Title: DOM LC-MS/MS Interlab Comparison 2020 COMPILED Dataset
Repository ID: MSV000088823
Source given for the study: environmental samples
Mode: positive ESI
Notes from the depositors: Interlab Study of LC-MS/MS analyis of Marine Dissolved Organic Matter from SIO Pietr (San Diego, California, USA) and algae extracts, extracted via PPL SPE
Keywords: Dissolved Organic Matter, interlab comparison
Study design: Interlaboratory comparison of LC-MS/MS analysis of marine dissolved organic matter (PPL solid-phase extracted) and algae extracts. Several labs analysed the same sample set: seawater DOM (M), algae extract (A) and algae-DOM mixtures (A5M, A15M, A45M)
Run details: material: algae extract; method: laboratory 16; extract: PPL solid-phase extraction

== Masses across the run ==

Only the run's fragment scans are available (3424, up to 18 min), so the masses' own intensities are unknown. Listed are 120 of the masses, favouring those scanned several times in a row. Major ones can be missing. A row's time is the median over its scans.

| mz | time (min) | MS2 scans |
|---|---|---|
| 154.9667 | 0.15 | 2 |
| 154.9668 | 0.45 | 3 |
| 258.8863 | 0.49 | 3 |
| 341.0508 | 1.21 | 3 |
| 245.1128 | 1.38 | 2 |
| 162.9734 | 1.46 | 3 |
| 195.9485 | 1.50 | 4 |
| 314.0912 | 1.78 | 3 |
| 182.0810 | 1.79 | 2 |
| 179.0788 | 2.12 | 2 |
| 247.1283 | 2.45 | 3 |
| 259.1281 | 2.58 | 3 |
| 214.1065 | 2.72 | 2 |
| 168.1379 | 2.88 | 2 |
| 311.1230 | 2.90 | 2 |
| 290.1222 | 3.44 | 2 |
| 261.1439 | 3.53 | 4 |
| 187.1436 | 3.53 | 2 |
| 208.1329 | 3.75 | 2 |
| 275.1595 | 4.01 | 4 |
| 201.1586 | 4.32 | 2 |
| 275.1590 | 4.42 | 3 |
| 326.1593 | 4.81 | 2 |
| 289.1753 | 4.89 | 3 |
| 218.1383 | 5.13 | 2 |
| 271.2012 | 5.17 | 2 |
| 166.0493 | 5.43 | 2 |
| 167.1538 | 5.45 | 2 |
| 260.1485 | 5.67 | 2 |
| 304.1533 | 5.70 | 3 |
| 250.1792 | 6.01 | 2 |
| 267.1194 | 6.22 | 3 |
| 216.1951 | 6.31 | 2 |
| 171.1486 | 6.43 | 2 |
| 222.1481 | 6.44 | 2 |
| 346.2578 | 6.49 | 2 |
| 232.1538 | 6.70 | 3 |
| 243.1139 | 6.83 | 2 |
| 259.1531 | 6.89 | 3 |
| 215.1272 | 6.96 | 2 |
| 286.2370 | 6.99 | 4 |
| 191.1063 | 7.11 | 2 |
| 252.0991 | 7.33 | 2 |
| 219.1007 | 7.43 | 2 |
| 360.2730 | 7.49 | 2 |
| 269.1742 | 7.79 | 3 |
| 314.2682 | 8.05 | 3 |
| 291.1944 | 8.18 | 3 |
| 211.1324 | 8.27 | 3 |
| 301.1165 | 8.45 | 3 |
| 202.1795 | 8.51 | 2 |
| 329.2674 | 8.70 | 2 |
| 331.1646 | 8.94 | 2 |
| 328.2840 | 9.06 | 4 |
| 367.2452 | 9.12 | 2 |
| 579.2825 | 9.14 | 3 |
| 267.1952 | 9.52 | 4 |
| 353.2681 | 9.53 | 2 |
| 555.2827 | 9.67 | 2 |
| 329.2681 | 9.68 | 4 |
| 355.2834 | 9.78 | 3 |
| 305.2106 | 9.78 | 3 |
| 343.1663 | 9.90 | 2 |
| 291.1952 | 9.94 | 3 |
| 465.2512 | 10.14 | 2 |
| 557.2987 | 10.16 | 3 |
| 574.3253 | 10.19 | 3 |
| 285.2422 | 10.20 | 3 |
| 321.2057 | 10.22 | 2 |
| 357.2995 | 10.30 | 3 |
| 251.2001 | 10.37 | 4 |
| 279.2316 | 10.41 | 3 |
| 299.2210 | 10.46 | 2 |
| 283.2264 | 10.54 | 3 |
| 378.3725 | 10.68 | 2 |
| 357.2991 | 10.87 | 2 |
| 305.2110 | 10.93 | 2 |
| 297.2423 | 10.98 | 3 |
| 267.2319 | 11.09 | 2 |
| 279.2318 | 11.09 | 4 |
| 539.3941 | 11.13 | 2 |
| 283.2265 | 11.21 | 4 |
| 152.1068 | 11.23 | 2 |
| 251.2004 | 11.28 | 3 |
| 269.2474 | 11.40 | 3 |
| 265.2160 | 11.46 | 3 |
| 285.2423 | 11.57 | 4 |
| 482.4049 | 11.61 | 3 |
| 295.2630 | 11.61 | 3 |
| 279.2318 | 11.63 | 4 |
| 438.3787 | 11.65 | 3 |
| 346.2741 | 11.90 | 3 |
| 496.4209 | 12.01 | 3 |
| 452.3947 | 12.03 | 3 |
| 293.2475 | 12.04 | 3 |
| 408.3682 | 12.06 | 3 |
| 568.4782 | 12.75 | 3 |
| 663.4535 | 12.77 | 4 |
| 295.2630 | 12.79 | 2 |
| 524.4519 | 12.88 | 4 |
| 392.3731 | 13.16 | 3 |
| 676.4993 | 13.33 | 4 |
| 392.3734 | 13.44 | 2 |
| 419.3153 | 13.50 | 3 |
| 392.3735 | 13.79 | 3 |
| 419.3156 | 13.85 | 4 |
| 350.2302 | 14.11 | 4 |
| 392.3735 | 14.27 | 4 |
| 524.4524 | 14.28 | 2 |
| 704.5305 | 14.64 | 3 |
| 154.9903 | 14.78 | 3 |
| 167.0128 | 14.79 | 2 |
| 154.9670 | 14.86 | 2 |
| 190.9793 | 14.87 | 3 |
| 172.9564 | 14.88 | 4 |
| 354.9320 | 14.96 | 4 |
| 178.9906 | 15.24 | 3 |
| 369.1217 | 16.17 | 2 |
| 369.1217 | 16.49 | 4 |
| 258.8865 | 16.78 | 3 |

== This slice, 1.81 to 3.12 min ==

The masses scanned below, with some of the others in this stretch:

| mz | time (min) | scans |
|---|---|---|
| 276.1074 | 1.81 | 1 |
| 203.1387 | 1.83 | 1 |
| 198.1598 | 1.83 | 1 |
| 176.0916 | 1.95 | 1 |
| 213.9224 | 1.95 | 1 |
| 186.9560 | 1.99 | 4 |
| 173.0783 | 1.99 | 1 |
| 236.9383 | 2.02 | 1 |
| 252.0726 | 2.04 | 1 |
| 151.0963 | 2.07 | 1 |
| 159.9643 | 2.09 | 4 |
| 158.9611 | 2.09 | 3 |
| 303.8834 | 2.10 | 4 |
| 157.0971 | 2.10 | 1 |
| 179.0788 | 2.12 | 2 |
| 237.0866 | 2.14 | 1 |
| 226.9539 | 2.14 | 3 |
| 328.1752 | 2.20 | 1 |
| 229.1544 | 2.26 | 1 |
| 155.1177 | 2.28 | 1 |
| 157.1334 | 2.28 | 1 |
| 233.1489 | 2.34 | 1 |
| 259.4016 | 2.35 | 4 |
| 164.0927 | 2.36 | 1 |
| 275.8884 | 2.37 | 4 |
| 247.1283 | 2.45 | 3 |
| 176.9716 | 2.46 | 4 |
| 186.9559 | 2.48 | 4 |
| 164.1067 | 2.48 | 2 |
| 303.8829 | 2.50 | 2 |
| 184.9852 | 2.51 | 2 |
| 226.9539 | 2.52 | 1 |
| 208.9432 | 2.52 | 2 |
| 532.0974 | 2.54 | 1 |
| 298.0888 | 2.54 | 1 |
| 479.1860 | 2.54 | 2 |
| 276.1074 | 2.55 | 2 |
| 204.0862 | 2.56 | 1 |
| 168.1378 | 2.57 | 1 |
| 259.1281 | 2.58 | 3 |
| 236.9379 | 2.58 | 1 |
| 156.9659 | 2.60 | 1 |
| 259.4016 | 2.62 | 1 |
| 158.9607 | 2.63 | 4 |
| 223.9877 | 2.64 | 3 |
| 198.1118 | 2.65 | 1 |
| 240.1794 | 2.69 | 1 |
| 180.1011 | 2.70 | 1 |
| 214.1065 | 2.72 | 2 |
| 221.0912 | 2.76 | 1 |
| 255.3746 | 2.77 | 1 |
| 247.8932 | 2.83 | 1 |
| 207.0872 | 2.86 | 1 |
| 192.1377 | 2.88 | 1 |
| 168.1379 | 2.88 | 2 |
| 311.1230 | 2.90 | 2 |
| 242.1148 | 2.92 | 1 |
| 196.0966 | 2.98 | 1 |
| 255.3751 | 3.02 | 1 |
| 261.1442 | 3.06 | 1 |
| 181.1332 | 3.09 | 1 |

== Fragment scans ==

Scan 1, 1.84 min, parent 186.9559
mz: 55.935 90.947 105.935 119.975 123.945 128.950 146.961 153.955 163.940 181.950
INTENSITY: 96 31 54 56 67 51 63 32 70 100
Likely inorganic or metal-containing ion. Estimated probability 0.80.

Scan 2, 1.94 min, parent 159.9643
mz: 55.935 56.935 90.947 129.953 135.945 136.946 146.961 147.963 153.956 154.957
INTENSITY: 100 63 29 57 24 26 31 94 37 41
Likely inorganic or metal-containing ion. Estimated probability 0.80.

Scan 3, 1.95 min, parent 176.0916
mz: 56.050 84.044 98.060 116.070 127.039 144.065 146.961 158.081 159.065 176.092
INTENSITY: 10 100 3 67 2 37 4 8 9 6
Assigned product ions: 144.065 C6H10NO3+, 116.070 C5H10NO2+, 84.044 C4H6NO+, 56.050 C3H6N+. [M+H]+ of C7H13NO4; best candidate, uncertain: dimethyl 2-aminopentanedioate, COC(=O)CCC(N)C(=O)OC. Estimated probability 0.70. Likely class: Carboxylic acids and derivatives.
Possible structures for C7H13NO4 [M+H]+ (probability): dimethyl 2-aminopentanedioate, COC(=O)CCC(N)C(=O)OC, p=0.70; other, p=0.30

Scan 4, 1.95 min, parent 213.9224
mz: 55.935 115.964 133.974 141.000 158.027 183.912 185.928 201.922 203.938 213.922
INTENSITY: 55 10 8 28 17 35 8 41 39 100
Likely inorganic or metal-containing ion. Estimated probability 0.80.

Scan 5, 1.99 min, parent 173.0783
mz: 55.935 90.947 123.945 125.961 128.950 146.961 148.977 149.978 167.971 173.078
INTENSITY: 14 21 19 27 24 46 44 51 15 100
The ion is C6H14NaO4+. Another ion of the same compound would help confirm this. Much of the strong signal is not assigned to this ion.

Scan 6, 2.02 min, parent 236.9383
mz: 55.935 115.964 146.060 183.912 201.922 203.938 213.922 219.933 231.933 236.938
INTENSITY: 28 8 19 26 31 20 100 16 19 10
Likely inorganic or metal-containing ion. Estimated probability 0.80.

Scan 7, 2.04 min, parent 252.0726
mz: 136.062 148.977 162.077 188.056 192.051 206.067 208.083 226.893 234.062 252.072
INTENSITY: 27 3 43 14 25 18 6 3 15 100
[M+H]+ of C9H9N5O4; best candidate, uncertain: 2-(9H-purin-6-ylamino)butanedioic acid, O=C(O)CC(Nc1ncnc2[nH]cnc12)C(=O)O. Estimated probability 0.69.
Possible structures for C9H9N5O4 [M+H]+ (probability): 2-(9H-purin-6-ylamino)butanedioic acid, O=C(O)CC(Nc1ncnc2[nH]cnc12)C(=O)O, p=0.69; other, p=0.31

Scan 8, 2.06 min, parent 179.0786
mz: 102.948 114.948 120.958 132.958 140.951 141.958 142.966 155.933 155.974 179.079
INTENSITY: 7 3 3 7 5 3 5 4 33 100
The ion is C7H12N2NaO2+. Another ion of the same compound would help confirm this.

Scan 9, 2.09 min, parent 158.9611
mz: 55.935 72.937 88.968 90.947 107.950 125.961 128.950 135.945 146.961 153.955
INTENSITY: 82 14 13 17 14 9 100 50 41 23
Likely inorganic or metal-containing ion. Estimated probability 0.80.

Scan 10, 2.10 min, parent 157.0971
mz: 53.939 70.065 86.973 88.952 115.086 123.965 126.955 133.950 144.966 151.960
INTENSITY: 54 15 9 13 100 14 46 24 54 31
Likely formula C7H12N2O2 ([M+H]+, ion C7H13N2O2+). Much of the strong signal is not assigned to this ion.

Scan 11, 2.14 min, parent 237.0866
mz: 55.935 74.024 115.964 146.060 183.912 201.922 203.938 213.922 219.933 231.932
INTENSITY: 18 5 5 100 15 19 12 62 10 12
Ion formula probably C11H13N2O4+. Much of the strong signal is not assigned to this ion.

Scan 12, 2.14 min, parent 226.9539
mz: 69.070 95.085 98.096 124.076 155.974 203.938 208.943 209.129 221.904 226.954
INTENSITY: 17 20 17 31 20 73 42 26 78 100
Likely salt cluster ion. Estimated probability 0.78.

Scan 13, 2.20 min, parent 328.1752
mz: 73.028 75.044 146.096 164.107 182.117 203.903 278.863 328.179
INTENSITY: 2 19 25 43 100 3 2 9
Fragments: 182.117 C10H16NO2+, 164.107 C10H14NO+, 146.096 C10H12N+. Likely formula C16H25NO6 ([M+H]+, ion C16H26NO6+). Estimated probability 0.90.
Possible structures for C16H25NO6 [M+H]+ (probability): CC1OC(OCCNCC(O)c2ccccc2)C(O)C(O)C1O (in silico), p=0.10; other, p=0.90

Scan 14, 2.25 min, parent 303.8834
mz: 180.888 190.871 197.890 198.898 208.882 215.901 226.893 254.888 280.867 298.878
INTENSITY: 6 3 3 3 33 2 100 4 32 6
Likely inorganic or metal-containing ion. Estimated probability 0.80.

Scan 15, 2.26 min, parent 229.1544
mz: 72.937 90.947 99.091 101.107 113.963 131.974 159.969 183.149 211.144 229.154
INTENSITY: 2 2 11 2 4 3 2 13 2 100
Fragment formulas: 183.149 C10H19N2O+, 99.091 C5H11N2+. Likely formula C11H20N2O3 ([M+H]+, ion C11H21N2O3+). Estimated probability 0.83.

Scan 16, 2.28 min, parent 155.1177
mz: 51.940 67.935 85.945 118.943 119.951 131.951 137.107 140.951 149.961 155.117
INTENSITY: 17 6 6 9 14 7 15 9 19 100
Likely formula C8H14N2O ([M+H]+, ion C8H15N2O+).

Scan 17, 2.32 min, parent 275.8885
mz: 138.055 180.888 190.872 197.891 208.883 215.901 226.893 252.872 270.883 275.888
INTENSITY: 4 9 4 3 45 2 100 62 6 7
Likely inorganic or metal-containing ion. Estimated probability 0.80.

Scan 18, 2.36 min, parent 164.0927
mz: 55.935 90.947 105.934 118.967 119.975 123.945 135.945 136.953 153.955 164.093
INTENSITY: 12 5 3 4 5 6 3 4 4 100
Likely formula C6H10O4 ([M+NH4]+, ion C6H14NO4+).

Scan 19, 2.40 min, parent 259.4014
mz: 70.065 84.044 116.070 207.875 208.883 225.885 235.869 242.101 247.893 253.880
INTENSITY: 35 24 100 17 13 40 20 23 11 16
Likely inorganic or metal-containing ion. This scan alone may not settle the call. Estimated probability 0.72.

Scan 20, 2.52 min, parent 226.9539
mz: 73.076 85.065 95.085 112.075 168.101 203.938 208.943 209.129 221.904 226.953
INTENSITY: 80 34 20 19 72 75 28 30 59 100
Likely salt cluster ion. This scan alone may not settle the call. Estimated probability 0.76.

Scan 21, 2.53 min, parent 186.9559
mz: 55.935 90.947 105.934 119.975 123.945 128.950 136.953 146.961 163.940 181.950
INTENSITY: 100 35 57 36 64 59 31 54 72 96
Likely inorganic or metal-containing ion. Estimated probability 0.80.

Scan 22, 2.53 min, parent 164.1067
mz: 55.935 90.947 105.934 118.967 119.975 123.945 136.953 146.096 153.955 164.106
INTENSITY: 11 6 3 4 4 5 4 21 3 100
Likely inorganic or metal-containing ion. Estimated probability 0.80.

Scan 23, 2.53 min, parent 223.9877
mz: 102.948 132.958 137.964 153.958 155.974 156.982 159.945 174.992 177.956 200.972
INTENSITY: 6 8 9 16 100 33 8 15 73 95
Likely inorganic or metal-containing ion. Estimated probability 0.80.

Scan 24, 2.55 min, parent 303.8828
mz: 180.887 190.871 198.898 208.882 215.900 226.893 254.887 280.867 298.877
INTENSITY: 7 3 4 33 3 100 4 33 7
Likely inorganic or metal-containing ion. Estimated probability 0.80.

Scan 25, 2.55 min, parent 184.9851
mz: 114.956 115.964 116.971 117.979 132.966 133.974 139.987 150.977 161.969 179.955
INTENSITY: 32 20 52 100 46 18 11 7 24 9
Likely inorganic or metal-containing ion. Estimated probability 0.80.

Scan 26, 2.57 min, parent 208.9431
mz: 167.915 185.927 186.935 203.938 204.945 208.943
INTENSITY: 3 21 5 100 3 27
Likely inorganic or metal-containing ion. Estimated probability 0.80.

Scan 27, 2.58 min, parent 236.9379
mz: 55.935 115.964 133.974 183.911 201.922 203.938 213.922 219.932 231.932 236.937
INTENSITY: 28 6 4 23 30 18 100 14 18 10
Likely inorganic or metal-containing ion. Estimated probability 0.80.

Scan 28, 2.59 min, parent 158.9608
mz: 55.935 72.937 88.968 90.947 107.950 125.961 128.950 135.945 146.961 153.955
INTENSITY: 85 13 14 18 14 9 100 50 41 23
Likely inorganic or metal-containing ion. Estimated probability 0.80.

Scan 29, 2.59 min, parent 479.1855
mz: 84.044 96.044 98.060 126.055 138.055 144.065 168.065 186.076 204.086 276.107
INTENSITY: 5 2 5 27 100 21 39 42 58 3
[M+H-H2O]+ of C19H32N2O13; probably (NAG)(NAM)-None, CC(=O)NC1C(OC2C(CO)OC(O)C(NC(C)=O)C2OC(C)C(=O)O)OC(CO)C(O)C1O or a near isomer. Estimated probability 0.82.
Possible structures (probability): (NAG)(NAM)-None, CC(=O)NC1C(OC2C(CO)OC(O)C(NC(C)=O)C2OC(C)C(=O)O)OC(CO)C(O)C1O as [M+H-H2O]+, p=0.48; (NAG)(anNAM)-None, CC(=O)NC1C(OC2C3COC(O3)C(NC(C)=O)C2OC(C)C(=O)O)OC(CO)C(O)C1O as [M+H]+, p=0.07; beta-MurNAc-(1->4)-GlcpNAc, CC(=O)NC1C(O)OC(CO)C(OC2OC(CO)C(O)C(OC(C)C(=O)O)C2NC(C)=O)C1O as [M+H-H2O]+, p=0.07; CC(=O)NC1C(OC(=O)C(C)OC2C(O)C(CO)OC(O)C2NC(C)=O)OC(CO)C(O)C1O as [M+H-H2O]+, p=0.03; other, p=0.35

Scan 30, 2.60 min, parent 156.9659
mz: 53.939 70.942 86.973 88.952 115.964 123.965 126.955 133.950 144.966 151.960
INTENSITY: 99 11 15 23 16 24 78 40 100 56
Likely inorganic or metal-containing ion. Estimated probability 0.80.

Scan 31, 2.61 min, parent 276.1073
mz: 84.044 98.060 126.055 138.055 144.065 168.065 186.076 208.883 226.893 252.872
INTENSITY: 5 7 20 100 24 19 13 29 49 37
Likely N-Acetylmuramic Acid, CC(=O)NC1C(O)OC(CO)C(O)C1OC(C)C(=O)O (C11H19NO8, [M+H-H2O]+). Estimated probability 0.72. Likely class: Organooxygen compounds. This scan alone may not settle the call.
Possible structures (probability): N-Acetylmuramic Acid, CC(=O)NC1C(O)OC(CO)C(O)C1OC(C)C(=O)O as [M+H-H2O]+, p=0.72; CC(O)=NC1C2OCC(O2)C(O)C1OC(C)C(=O)O as [M+H]+, p=0.12; other, p=0.16

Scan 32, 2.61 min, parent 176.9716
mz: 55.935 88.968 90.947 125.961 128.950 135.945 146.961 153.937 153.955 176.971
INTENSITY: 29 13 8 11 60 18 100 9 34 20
Likely inorganic or metal-containing ion. Estimated probability 0.80.

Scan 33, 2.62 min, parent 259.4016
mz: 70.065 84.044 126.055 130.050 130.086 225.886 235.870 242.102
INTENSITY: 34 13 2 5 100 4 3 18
Likely inorganic or metal-containing ion. This scan alone may not settle the call. Estimated probability 0.78.

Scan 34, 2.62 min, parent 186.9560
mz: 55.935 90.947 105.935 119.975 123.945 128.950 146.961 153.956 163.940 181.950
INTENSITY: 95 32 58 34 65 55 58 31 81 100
Likely inorganic or metal-containing ion. Estimated probability 0.80.

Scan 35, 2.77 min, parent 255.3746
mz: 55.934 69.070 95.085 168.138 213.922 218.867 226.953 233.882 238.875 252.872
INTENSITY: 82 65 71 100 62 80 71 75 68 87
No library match. No confident formula.

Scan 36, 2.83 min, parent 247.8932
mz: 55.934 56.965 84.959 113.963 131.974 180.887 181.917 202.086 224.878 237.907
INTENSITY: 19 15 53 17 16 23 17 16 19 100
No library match. No confident formula.

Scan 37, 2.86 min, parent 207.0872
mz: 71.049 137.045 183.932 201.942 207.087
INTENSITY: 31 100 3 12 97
Likely formula C9H10N4O2 ([M+H]+, ion C9H11N4O2+). Estimated probability 0.94. Likely class: Imidazopyrimidines.
Possible structures for C9H10N4O2 [M+H]+ (probability): CC(=O)CCn1cnc2c(=O)[nH]cnc21 (in silico), p=0.13; CC(=O)CCn1cnc2nc[nH]c(=O)c21 (in silico), p=0.07; 9-(oxolan-2-yl)-1H-purin-6-one, O=c1[nH]cnc2c1ncn2C1CCCO1, p=0.04; other, p=0.76

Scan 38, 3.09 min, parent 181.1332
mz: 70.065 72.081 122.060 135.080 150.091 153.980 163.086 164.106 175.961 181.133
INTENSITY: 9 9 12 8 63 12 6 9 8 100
The ion is C10H17N2O+. Estimated probability 0.99.

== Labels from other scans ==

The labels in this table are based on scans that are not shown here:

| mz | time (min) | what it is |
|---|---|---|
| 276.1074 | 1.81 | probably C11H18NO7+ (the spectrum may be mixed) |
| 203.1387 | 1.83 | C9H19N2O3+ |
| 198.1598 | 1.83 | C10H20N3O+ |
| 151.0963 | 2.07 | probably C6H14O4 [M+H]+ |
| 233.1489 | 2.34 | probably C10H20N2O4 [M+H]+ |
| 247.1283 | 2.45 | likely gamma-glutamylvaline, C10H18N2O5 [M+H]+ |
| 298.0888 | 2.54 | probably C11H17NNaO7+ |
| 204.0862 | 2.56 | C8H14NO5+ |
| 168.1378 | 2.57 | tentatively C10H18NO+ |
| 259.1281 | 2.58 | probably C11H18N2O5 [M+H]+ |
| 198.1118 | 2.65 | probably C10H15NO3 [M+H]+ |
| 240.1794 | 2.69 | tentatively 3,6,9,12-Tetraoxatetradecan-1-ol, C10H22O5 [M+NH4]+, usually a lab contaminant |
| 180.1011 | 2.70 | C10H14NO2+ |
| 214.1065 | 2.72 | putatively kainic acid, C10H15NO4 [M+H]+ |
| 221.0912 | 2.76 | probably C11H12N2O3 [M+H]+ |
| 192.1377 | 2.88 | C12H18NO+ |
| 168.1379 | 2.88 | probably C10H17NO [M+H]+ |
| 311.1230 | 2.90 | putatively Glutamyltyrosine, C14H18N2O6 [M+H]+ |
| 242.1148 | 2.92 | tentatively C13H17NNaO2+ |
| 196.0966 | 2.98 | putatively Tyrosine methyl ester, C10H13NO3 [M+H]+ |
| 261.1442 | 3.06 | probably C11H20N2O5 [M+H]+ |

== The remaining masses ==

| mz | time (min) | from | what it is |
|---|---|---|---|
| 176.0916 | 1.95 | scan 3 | tentatively dimethyl 2-aminopentanedioate, C7H13NO4 [M+H]+ |
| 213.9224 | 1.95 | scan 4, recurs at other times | probably an inorganic or metal-containing ion (perhaps background, or a peak's tail) |
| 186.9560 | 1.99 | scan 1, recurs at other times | probably an inorganic or metal-containing ion (perhaps background, or a peak's tail) |
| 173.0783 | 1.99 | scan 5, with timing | probably [M+Na]+ of the molecule that gives 151.0963 (C6H14O4) |
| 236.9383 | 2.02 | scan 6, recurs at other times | probably an inorganic or metal-containing ion (perhaps background, or a peak's tail) |
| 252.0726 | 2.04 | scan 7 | tentatively 2-(9H-purin-6-ylamino)butanedioic acid, C9H9N5O4 [M+H]+ |
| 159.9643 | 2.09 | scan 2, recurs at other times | probably an inorganic or metal-containing ion (perhaps background, or a peak's tail) |
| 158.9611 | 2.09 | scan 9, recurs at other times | probably an inorganic or metal-containing ion (perhaps background, or a peak's tail) |
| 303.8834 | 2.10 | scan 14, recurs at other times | probably an inorganic or metal-containing ion (perhaps background, or a peak's tail) |
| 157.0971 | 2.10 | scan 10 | probably C7H12N2O2 [M+H]+ (the spectrum may be mixed) |
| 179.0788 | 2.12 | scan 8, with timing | probably [M+Na]+ of the molecule that gives 157.0971 (C7H12N2O2) |
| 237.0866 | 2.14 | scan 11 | tentatively C11H13N2O4+ (the spectrum may be mixed) |
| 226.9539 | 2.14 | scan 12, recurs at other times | probably a salt cluster ion (perhaps background, or a peak's tail) |
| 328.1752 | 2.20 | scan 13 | probably C16H25NO6 [M+H]+ |
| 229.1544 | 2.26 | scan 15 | probably C11H20N2O3 [M+H]+ |
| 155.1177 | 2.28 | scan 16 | probably C8H14N2O [M+H]+ |
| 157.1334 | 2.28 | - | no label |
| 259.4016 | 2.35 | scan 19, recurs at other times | probably an inorganic or metal-containing ion (perhaps background, or a peak's tail) |
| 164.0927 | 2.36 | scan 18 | probably C6H10O4 [M+NH4]+ |
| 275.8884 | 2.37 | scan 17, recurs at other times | probably an inorganic or metal-containing ion (perhaps background, or a peak's tail) |
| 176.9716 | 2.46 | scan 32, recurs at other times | probably an inorganic or metal-containing ion (perhaps background, or a peak's tail) |
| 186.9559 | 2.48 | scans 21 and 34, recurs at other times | probably an inorganic or metal-containing ion (perhaps background, or a peak's tail) |
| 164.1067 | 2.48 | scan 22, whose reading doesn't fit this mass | no label |
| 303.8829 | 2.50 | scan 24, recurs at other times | probably an inorganic or metal-containing ion (perhaps background, or a peak's tail) |
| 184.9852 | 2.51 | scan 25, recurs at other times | probably an inorganic or metal-containing ion (perhaps background, or a peak's tail) |
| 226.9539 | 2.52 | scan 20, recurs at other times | probably a salt cluster ion (perhaps background, or a peak's tail) |
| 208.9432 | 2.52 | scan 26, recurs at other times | probably an inorganic or metal-containing ion (perhaps background, or a peak's tail) |
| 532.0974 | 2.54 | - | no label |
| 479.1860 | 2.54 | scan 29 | likely (NAG)(NAM)-None or an isomer, C19H32N2O13 [M+H-H2O]+ |
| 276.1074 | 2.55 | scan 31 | likely N-Acetylmuramic Acid, C11H19NO8 [M+H-H2O]+ |
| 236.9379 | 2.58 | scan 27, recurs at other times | probably an inorganic or metal-containing ion (perhaps background, or a peak's tail) |
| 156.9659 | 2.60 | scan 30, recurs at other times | probably an inorganic or metal-containing ion (perhaps background, or a peak's tail) |
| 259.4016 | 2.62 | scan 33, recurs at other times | probably an inorganic or metal-containing ion (perhaps background, or a peak's tail) |
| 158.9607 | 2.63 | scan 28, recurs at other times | probably an inorganic or metal-containing ion (perhaps background, or a peak's tail) |
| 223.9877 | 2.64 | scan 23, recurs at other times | probably an inorganic or metal-containing ion (perhaps background, or a peak's tail) |
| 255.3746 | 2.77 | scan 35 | no label |
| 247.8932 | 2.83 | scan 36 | no label |
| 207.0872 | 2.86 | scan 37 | probably C9H10N4O2 [M+H]+ |
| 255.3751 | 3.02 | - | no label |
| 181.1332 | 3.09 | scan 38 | C10H17N2O+ |

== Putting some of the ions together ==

- At 2.07 min, 2 masses probably come from one molecule, C6H14O4: 151.0963 [M+H]+ and 173.0783 [M+Na]+.
- At 2.10 min, 2 masses probably come from one molecule, C7H12N2O2: 157.0971 [M+H]+ and 179.0788 [M+Na]+.